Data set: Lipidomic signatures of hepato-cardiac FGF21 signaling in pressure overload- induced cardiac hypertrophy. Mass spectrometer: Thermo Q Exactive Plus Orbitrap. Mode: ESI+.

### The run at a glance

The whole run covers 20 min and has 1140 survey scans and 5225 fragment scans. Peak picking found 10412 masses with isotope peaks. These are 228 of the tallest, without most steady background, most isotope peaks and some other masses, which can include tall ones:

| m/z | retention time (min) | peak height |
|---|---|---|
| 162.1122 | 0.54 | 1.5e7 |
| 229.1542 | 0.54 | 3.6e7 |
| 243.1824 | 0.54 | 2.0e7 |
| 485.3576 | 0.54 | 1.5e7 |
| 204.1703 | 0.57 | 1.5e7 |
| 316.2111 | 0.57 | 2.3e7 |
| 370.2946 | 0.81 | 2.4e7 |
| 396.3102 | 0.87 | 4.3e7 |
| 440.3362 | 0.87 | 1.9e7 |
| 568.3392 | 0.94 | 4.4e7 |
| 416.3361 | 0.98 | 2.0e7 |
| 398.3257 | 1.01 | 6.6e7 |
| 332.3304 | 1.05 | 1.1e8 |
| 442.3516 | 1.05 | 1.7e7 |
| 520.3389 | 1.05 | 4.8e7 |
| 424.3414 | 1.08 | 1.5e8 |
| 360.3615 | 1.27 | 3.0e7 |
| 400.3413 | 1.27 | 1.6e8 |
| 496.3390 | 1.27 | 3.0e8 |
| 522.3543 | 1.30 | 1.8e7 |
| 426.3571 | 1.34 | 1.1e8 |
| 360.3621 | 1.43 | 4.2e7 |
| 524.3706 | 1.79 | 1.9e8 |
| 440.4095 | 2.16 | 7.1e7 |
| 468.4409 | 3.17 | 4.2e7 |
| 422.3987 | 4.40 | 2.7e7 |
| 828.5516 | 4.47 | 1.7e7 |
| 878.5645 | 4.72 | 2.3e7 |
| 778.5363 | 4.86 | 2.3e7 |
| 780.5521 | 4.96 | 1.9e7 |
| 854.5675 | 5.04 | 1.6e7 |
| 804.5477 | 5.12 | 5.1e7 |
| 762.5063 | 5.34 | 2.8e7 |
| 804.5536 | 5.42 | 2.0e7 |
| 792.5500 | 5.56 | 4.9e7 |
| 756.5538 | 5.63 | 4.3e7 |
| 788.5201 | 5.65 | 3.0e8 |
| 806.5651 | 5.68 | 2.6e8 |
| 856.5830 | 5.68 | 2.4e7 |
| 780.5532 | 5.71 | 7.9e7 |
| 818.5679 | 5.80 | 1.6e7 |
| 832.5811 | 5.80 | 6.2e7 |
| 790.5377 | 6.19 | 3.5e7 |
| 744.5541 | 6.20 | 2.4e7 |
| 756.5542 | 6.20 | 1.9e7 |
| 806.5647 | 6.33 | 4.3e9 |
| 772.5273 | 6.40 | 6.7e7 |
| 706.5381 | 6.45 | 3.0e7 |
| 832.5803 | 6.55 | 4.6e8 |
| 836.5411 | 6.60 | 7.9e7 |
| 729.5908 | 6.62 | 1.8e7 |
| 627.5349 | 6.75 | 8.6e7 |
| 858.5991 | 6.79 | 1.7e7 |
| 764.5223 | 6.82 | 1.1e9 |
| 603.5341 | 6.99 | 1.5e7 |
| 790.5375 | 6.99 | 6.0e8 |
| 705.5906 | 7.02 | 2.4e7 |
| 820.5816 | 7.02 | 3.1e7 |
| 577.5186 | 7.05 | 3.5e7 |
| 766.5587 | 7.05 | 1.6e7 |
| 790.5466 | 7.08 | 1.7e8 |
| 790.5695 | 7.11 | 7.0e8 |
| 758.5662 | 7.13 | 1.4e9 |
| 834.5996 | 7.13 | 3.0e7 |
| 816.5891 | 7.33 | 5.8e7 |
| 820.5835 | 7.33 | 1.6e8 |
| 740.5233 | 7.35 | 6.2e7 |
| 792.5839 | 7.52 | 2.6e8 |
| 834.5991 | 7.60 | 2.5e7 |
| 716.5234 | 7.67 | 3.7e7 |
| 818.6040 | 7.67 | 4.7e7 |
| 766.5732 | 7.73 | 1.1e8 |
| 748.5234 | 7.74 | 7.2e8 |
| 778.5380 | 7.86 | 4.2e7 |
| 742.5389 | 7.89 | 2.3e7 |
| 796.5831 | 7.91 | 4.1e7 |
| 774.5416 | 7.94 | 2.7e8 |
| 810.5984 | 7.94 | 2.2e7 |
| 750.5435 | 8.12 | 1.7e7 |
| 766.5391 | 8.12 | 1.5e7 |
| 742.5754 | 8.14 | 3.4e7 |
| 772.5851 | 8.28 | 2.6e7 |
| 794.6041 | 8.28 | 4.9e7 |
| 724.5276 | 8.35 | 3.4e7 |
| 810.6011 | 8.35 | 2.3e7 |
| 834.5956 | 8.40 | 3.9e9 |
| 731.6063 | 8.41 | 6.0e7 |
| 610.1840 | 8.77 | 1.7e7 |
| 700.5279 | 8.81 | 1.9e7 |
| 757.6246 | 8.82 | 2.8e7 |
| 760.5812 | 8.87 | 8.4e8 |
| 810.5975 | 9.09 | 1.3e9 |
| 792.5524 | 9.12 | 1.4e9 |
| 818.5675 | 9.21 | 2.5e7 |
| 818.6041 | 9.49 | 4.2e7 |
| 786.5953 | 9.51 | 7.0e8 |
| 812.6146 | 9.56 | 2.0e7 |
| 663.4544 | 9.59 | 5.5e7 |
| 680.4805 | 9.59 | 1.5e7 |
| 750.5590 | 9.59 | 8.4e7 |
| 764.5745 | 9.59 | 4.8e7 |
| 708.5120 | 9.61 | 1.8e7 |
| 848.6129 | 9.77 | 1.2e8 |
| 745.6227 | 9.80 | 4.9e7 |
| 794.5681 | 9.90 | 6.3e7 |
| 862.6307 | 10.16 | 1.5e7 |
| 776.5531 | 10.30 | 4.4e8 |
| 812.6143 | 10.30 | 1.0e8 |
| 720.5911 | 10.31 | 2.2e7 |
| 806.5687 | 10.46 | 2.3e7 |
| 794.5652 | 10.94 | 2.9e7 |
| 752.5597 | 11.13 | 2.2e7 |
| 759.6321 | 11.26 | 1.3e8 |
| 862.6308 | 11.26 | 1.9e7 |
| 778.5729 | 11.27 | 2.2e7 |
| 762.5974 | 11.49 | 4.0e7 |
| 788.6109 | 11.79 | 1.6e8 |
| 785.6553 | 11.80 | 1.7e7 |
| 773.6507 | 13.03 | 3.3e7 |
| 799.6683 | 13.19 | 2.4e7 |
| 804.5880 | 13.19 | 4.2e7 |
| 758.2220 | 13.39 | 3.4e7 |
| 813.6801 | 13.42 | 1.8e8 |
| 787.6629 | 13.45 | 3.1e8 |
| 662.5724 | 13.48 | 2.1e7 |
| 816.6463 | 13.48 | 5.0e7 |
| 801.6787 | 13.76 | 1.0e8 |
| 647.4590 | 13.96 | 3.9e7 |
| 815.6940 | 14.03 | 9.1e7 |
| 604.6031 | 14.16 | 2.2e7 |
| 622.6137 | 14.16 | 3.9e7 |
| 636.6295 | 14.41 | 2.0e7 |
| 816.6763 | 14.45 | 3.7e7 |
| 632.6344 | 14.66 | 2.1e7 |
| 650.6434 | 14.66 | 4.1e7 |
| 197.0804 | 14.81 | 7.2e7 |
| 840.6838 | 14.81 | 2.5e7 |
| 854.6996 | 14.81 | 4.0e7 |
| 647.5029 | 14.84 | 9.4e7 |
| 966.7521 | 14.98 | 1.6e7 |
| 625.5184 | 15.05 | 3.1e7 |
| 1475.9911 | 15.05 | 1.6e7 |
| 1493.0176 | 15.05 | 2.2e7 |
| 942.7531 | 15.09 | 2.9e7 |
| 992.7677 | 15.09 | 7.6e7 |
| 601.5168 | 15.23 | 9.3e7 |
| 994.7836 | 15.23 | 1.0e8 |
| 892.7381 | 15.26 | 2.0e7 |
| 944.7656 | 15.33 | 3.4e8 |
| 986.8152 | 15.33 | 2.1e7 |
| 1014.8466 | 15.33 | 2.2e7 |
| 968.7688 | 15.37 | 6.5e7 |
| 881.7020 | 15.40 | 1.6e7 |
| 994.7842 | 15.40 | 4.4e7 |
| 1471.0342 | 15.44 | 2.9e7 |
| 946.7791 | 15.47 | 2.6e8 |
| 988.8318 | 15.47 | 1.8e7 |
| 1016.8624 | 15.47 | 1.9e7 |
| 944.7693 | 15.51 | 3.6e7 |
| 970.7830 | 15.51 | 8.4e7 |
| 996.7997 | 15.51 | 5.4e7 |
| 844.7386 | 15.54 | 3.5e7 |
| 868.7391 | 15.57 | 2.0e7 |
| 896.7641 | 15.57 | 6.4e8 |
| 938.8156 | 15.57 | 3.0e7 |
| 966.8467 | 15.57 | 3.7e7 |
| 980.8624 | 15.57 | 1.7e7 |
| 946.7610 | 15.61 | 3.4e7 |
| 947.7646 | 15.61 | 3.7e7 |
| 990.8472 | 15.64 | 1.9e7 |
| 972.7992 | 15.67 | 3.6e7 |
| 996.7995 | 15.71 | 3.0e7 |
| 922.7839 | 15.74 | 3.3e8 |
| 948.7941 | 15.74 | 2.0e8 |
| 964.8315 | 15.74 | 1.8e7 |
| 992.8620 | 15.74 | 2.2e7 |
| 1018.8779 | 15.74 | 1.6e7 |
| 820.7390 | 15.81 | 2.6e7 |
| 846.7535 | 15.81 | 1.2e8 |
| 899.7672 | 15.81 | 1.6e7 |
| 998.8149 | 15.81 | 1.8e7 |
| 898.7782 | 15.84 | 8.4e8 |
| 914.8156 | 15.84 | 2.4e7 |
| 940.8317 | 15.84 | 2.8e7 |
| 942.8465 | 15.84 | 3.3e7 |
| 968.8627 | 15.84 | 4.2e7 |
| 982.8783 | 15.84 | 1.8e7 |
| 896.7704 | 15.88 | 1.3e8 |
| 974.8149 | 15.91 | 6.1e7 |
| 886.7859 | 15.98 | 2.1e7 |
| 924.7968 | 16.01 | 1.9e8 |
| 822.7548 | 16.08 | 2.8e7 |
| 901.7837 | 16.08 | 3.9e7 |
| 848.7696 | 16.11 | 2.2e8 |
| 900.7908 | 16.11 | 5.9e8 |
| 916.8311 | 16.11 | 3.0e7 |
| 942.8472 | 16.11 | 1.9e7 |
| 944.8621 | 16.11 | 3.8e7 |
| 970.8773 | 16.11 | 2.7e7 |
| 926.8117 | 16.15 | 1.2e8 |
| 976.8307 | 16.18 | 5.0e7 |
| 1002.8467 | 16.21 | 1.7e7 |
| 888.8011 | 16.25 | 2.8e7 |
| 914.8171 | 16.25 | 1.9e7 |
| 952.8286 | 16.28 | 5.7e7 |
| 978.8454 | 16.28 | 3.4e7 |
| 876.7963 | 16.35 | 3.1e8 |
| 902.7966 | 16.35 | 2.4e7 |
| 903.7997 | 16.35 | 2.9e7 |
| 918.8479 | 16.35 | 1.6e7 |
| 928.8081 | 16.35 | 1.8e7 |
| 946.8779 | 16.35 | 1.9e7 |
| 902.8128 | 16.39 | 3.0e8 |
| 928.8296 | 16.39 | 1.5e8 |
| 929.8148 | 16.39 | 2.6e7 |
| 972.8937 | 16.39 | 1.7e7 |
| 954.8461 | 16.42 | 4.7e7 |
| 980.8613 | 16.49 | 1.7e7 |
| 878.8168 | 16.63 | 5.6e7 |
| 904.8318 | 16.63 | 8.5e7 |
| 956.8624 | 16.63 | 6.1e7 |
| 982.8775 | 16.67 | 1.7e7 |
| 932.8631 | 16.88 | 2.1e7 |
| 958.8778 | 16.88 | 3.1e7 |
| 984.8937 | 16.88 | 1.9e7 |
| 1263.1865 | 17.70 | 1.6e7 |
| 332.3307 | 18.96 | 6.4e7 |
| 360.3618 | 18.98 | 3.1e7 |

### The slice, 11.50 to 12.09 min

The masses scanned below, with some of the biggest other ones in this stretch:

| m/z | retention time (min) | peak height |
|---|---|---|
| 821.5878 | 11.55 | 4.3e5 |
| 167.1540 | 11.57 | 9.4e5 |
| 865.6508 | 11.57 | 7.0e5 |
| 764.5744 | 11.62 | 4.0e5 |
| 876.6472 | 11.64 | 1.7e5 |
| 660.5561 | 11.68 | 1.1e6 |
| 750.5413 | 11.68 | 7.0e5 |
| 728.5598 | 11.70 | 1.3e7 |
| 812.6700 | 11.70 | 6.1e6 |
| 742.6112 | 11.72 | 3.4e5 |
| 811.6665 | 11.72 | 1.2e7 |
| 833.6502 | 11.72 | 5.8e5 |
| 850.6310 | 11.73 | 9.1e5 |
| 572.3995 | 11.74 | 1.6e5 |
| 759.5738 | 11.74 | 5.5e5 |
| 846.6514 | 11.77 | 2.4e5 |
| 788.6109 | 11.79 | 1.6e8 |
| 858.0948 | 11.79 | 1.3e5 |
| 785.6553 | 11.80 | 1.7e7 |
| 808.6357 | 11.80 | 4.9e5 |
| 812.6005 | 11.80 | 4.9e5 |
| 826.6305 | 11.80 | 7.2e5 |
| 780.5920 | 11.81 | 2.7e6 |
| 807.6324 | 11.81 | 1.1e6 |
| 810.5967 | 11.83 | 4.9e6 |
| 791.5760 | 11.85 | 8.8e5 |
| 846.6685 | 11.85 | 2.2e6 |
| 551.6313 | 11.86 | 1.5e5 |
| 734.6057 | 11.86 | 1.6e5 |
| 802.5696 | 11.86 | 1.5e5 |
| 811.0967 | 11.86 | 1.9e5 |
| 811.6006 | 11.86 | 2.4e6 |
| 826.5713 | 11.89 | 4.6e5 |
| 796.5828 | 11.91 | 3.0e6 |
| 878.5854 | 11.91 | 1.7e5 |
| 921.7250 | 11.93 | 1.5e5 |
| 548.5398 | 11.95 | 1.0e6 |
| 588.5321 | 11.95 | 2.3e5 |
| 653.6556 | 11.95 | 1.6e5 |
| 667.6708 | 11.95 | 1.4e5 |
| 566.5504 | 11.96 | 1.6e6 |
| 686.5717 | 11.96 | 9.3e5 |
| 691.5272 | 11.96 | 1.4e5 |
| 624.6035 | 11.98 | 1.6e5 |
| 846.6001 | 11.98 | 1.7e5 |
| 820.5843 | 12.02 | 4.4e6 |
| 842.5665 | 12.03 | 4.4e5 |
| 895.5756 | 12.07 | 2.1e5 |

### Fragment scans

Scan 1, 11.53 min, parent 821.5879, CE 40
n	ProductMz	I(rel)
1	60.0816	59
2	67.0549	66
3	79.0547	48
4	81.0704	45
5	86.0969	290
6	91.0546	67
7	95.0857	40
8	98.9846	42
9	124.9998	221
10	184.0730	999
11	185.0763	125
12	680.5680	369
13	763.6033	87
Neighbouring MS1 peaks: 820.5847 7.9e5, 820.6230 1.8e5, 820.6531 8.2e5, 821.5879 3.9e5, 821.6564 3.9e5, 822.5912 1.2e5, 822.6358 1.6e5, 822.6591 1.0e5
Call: The ion is C47H83NO8P+. Likely class: Glycerophospholipids. The selected precursor is its M+1 isotope peak. The spectrum may be mixed.

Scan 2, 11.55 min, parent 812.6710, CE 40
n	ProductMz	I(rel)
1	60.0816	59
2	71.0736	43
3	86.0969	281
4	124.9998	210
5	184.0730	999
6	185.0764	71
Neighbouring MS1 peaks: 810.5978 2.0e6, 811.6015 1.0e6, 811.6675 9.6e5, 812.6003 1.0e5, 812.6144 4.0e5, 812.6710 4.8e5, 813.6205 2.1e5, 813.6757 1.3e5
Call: Probably SM 42:3;O2, C47H91N2O6P, as [M+H]+. The selected precursor is its M+1 isotope peak. The spectrum may be mixed.

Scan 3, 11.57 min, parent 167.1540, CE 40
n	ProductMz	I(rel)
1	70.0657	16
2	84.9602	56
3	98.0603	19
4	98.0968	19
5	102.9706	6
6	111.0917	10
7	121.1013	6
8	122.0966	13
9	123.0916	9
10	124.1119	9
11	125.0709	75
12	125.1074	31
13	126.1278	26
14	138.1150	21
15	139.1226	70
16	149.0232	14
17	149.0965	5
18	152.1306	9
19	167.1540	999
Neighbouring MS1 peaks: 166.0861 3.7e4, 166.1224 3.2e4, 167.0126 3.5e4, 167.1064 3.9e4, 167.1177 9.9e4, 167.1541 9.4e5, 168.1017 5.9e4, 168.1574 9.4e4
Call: The ion is C10H19N2+.
Fragment ions: 167.1540 = C10H19N2+ precursor | 139.1226 = C8H15N2+ (loss of C2H4) | 126.1278 = C8H16N+ (loss of C2H3N) | 125.1074 = C7H13N2+ (loss of C3H6) | 124.1119 = C8H14N+ (loss of C2H5N) | 123.0916 = C7H11N2+ (loss of C3H8) | 122.0966 = C8H12N+ (loss of C2H7N) | 121.1013 = C9H13+ (loss of CH6N2) | 111.0917 = C6H11N2+ (loss of C4H8) | 98.0968 = C6H12N+ (loss of C4H7N) | 70.0657 = C4H8N+ (loss of C6H11N)

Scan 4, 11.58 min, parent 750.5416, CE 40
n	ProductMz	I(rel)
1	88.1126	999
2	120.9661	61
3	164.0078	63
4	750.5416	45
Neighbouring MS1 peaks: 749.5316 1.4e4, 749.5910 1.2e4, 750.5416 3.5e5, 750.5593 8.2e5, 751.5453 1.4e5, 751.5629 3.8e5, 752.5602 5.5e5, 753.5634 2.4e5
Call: Probably PE O-36:3, C41H78NO7P, as [M+Na]+. The spectrum may be mixed.
Fragment ions: 750.5416 = C41H78NNaO7P+ precursor | 88.1126 = C5H14N+

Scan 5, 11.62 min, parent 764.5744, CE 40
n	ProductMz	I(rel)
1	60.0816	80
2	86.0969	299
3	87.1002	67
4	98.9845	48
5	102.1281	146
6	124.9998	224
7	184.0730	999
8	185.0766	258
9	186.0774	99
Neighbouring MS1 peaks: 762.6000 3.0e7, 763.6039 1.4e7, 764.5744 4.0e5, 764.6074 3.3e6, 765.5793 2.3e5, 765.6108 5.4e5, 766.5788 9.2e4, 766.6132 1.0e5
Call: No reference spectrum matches. No confident formula. Low-mass fragments fit 102.1281 C6H16N+, 86.0969 C5H12N+, 60.0816 C3H10N+. The spectrum may be mixed.

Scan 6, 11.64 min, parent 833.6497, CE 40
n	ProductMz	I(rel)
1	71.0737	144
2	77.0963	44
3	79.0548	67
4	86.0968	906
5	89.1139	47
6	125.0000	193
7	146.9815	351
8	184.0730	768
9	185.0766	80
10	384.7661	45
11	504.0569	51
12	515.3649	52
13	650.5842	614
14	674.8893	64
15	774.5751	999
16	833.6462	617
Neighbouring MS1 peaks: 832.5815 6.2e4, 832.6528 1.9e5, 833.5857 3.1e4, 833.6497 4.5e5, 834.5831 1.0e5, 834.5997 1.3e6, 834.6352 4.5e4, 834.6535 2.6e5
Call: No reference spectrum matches. No confident formula. Low-mass fragments fit 86.0968 C5H12N+, 79.0548 C6H7+.

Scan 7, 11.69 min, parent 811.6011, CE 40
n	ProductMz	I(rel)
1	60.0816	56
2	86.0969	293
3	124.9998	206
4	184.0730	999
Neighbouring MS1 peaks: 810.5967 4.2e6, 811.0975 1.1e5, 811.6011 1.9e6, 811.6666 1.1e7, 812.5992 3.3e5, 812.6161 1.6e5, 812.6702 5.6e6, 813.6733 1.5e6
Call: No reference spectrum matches. No confident formula. Low-mass fragments fit 86.0969 C5H12N+, 60.0816 C3H10N+. The spectrum may be mixed.

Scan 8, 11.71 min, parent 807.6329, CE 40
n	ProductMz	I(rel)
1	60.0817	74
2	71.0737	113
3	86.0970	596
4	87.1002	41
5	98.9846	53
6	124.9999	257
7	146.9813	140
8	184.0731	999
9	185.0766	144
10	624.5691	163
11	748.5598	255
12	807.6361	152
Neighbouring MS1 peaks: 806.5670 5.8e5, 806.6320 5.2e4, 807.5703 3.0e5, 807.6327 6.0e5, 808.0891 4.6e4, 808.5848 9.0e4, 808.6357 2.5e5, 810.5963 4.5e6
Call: Best ion formula, uncertain: C45H89N2NaO6P+.
Fragment ions: 807.6361 = C45H89N2NaO6P+ precursor | 748.5598 = C42H80NNaO6P+ (loss of C3H9N) | 624.5691 = C40H75NNaO2+ | 86.0970 = C5H12N+ | 60.0817 = C3H10N+

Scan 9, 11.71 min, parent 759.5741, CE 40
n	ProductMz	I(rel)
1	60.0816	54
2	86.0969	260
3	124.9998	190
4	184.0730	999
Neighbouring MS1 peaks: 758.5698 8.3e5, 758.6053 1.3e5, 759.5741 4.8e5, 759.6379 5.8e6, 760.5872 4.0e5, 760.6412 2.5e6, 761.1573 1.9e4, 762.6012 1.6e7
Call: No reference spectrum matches. No confident formula. Low-mass fragments fit 86.0969 C5H12N+, 60.0816 C3H10N+. The spectrum may be mixed.

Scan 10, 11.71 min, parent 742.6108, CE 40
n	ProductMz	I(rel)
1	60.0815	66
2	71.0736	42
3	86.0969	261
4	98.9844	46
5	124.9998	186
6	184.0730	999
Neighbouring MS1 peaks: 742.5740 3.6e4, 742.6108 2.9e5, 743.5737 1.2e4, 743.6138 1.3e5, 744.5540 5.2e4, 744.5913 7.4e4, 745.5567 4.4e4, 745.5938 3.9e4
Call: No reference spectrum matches. Candidate ion formulas, none certain: C43H85NO6P+, score 0.88. Under C43H85NO6P+: fragments: 184.0730 C5H15NO4P+, 124.9998 C2H6O4P+, 98.9844 H4O4P+, 86.0969 C5H12N+, 60.0815 C3H10N+.

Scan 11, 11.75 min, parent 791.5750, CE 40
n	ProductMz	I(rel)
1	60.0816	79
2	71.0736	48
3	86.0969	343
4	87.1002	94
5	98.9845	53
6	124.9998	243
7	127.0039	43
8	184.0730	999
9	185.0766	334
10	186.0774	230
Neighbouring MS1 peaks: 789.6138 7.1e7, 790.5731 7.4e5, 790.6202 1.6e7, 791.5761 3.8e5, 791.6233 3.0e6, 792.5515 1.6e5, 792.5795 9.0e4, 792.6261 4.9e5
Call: Probably PC O-38:7, C46H80NO7P, as [M+H]+. The selected precursor is its M+1 isotope peak. The spectrum may be mixed.

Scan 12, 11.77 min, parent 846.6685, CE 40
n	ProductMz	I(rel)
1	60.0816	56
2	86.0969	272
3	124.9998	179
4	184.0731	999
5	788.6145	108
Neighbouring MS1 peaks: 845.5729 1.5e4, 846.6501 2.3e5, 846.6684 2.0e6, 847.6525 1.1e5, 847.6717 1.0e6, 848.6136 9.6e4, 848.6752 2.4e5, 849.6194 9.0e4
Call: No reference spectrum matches. No confident formula. Low-mass fragments fit 86.0969 C5H12N+, 60.0816 C3H10N+.

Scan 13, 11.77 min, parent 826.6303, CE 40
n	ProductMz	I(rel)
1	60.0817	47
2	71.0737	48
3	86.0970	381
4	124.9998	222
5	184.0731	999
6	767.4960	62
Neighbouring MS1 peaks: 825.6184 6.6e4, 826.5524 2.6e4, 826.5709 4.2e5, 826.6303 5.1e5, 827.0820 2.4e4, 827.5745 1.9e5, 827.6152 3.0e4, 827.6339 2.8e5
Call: Best ion formula, uncertain: C47H89NO8P+. Likely class: Glycerophospholipids.
Fragment ions: 184.0731 = C5H15NO4P+ | 124.9998 = C2H6O4P+ | 86.0970 = C5H12N+ | 60.0817 = C3H10N+

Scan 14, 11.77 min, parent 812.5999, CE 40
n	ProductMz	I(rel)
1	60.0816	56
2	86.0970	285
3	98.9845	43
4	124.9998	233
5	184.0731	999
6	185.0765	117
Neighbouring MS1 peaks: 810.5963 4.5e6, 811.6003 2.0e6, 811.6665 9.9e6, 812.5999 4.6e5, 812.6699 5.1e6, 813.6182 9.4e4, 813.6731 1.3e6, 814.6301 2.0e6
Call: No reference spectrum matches. No confident formula. Low-mass fragments fit 86.0970 C5H12N+, 60.0816 C3H10N+. The spectrum may be mixed.

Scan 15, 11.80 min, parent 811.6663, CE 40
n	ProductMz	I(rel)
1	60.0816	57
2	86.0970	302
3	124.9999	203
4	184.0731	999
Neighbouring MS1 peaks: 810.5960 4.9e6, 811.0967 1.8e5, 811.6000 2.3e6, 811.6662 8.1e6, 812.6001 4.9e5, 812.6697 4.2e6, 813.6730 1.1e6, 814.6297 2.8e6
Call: Probably SM 42:3;O2, C47H91N2O6P, as [M+H]+.
Fragment ions: 184.0731 = C5H15NO4P+ | 124.9999 = C2H6O4P+ | 86.0970 = C5H12N+ | 60.0816 = C3H10N+

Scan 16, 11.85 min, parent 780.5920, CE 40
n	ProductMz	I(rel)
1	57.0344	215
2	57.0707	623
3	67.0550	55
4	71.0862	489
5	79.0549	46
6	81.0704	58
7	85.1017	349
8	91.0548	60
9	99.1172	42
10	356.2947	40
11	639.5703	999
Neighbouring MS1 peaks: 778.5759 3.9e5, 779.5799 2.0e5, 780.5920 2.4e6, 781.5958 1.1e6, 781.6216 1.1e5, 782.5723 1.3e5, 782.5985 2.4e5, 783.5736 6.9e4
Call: Best ion formula, uncertain: C45H83NO7P+. Likely class: Glycerophospholipids.
Fragment ions: 639.5703 = C43H75O3+ | 356.2947 = C24H38NO+ | 99.1172 = C7H15+ | 91.0548 = C7H7+ | 85.1017 = C6H13+ | 81.0704 = C6H9+ | 79.0549 = C6H7+ | 71.0862 = C5H11+ | 67.0550 = C5H7+ | 57.0707 = C4H9+ | 57.0344 = C3H5O+

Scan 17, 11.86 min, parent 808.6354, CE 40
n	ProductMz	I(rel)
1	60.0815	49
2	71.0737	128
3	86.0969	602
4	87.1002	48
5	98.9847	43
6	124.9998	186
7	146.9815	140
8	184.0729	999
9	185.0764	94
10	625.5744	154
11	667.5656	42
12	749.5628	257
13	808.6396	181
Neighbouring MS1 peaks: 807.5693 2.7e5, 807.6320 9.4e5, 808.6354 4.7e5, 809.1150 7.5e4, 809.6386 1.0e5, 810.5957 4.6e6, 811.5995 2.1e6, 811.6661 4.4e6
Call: Best ion formula, uncertain: C45H89N2NaO6P+. The selected precursor is its M+1 isotope peak.

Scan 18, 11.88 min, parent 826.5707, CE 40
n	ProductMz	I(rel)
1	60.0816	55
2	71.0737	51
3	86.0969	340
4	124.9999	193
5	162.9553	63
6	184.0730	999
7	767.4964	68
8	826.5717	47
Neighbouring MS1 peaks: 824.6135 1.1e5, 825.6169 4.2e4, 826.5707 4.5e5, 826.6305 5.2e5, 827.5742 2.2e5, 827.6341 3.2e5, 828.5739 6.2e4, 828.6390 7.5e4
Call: Probably PC 36:1, C44H86NO8P, as [M+K]+. This ion alone may not settle the call. The spectrum may be mixed.
Fragment ions: 826.5717 = C44H86KNO8P+ precursor | 162.9553 = C2H5KO4P+ | 86.0969 = C5H12N+ | 60.0816 = C3H10N+

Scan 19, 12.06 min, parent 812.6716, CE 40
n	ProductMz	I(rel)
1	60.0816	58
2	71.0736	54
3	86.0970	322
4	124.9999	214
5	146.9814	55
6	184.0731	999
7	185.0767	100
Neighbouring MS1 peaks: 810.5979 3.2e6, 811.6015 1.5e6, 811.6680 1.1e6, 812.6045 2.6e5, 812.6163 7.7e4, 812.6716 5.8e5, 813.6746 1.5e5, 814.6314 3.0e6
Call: Probably SM 42:3;O2, C47H91N2O6P, as [M+H]+. The selected precursor is its M+1 isotope peak.

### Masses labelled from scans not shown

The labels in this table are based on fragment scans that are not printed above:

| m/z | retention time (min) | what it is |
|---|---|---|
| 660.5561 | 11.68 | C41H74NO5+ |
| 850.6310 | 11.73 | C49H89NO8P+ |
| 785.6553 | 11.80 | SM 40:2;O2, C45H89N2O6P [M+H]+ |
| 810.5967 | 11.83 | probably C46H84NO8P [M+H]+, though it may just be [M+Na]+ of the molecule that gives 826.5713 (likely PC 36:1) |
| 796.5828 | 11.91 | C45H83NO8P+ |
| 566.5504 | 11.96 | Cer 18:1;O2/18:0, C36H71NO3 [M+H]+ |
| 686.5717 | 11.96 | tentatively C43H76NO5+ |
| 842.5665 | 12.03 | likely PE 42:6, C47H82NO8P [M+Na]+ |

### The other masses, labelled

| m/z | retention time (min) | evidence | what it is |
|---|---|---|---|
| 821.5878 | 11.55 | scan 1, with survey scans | probably an isotope peak of 820.5845 |
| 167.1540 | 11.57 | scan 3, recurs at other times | C10H19N2+ (perhaps background, or a peak's tail) |
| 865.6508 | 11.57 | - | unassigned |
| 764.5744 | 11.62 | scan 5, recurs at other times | unassigned (perhaps background, or a peak's tail) |
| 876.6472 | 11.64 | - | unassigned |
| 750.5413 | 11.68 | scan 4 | likely PE O-36:3, C41H78NO7P [M+Na]+ (the spectrum may be mixed) |
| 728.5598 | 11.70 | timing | probably [M+H]+ of the molecule that gives 750.5413 (likely PE O-36:3) |
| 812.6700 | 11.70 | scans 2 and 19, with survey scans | probably an isotope peak of 811.6665 |
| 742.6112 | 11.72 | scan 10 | unassigned |
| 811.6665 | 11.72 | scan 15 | likely SM 42:3;O2, C47H91N2O6P [M+H]+ |
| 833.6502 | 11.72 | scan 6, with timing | probably [M+Na]+ of the molecule that gives 811.6665 (likely SM 42:3;O2) |
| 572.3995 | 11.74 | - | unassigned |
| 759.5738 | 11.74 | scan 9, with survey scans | probably an isotope peak of 758.5699 |
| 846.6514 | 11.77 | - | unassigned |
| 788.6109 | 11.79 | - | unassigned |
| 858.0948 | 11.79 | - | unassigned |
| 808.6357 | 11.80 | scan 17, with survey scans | probably an isotope peak of 807.6324 |
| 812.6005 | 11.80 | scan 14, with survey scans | probably an isotope peak of 810.5967 |
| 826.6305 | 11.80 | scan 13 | tentatively C47H89NO8P+ |
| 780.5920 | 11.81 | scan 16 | tentatively C45H83NO7P+ |
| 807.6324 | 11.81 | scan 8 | tentatively C45H89N2NaO6P+ |
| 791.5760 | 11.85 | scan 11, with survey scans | probably an isotope peak of 790.5732 |
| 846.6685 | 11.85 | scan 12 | unassigned |
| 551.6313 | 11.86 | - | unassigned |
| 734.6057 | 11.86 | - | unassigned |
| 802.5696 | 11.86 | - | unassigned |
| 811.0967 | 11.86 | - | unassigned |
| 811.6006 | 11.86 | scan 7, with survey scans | probably an isotope peak of 810.5967 |
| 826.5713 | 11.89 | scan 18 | likely PC 36:1, C44H86NO8P [M+K]+ (the spectrum may be mixed) |
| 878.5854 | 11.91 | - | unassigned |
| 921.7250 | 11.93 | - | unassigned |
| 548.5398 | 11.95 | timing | probably [M+H-H2O]+ of the molecule that gives 566.5504 (Cer 18:1;O2/18:0) |
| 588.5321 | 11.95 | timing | probably [M+Na]+ of the molecule that gives 566.5504 (Cer 18:1;O2/18:0) |
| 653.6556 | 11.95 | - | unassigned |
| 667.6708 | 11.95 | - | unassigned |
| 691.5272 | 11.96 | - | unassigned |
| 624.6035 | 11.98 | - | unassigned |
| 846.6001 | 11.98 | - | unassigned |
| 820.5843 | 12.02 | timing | probably [M+H]+ of the molecule that gives 842.5665 (likely PE 42:6) |
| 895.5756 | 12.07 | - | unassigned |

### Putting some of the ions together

- At 11.68 min, 2 masses probably come from one molecule, likely PE O-36:3 (C41H78NO7P): 750.5413 [M+Na]+ and 728.5598 [M+H]+.
- At 11.72 min, 2 masses probably come from one molecule, likely SM 42:3;O2 (C47H91N2O6P): 811.6665 [M+H]+ and 833.6502 [M+Na]+.
- At 11.96 min, 3 masses probably come from one molecule, Cer 18:1;O2/18:0 (C36H71NO3): 566.5504 [M+H]+, 588.5321 [M+Na]+ and 548.5398 [M+H-H2O]+.
- At 12.03 min, 2 masses probably come from one molecule, likely PE 42:6 (C47H82NO8P): 842.5665 [M+Na]+ and 820.5843 [M+H]+.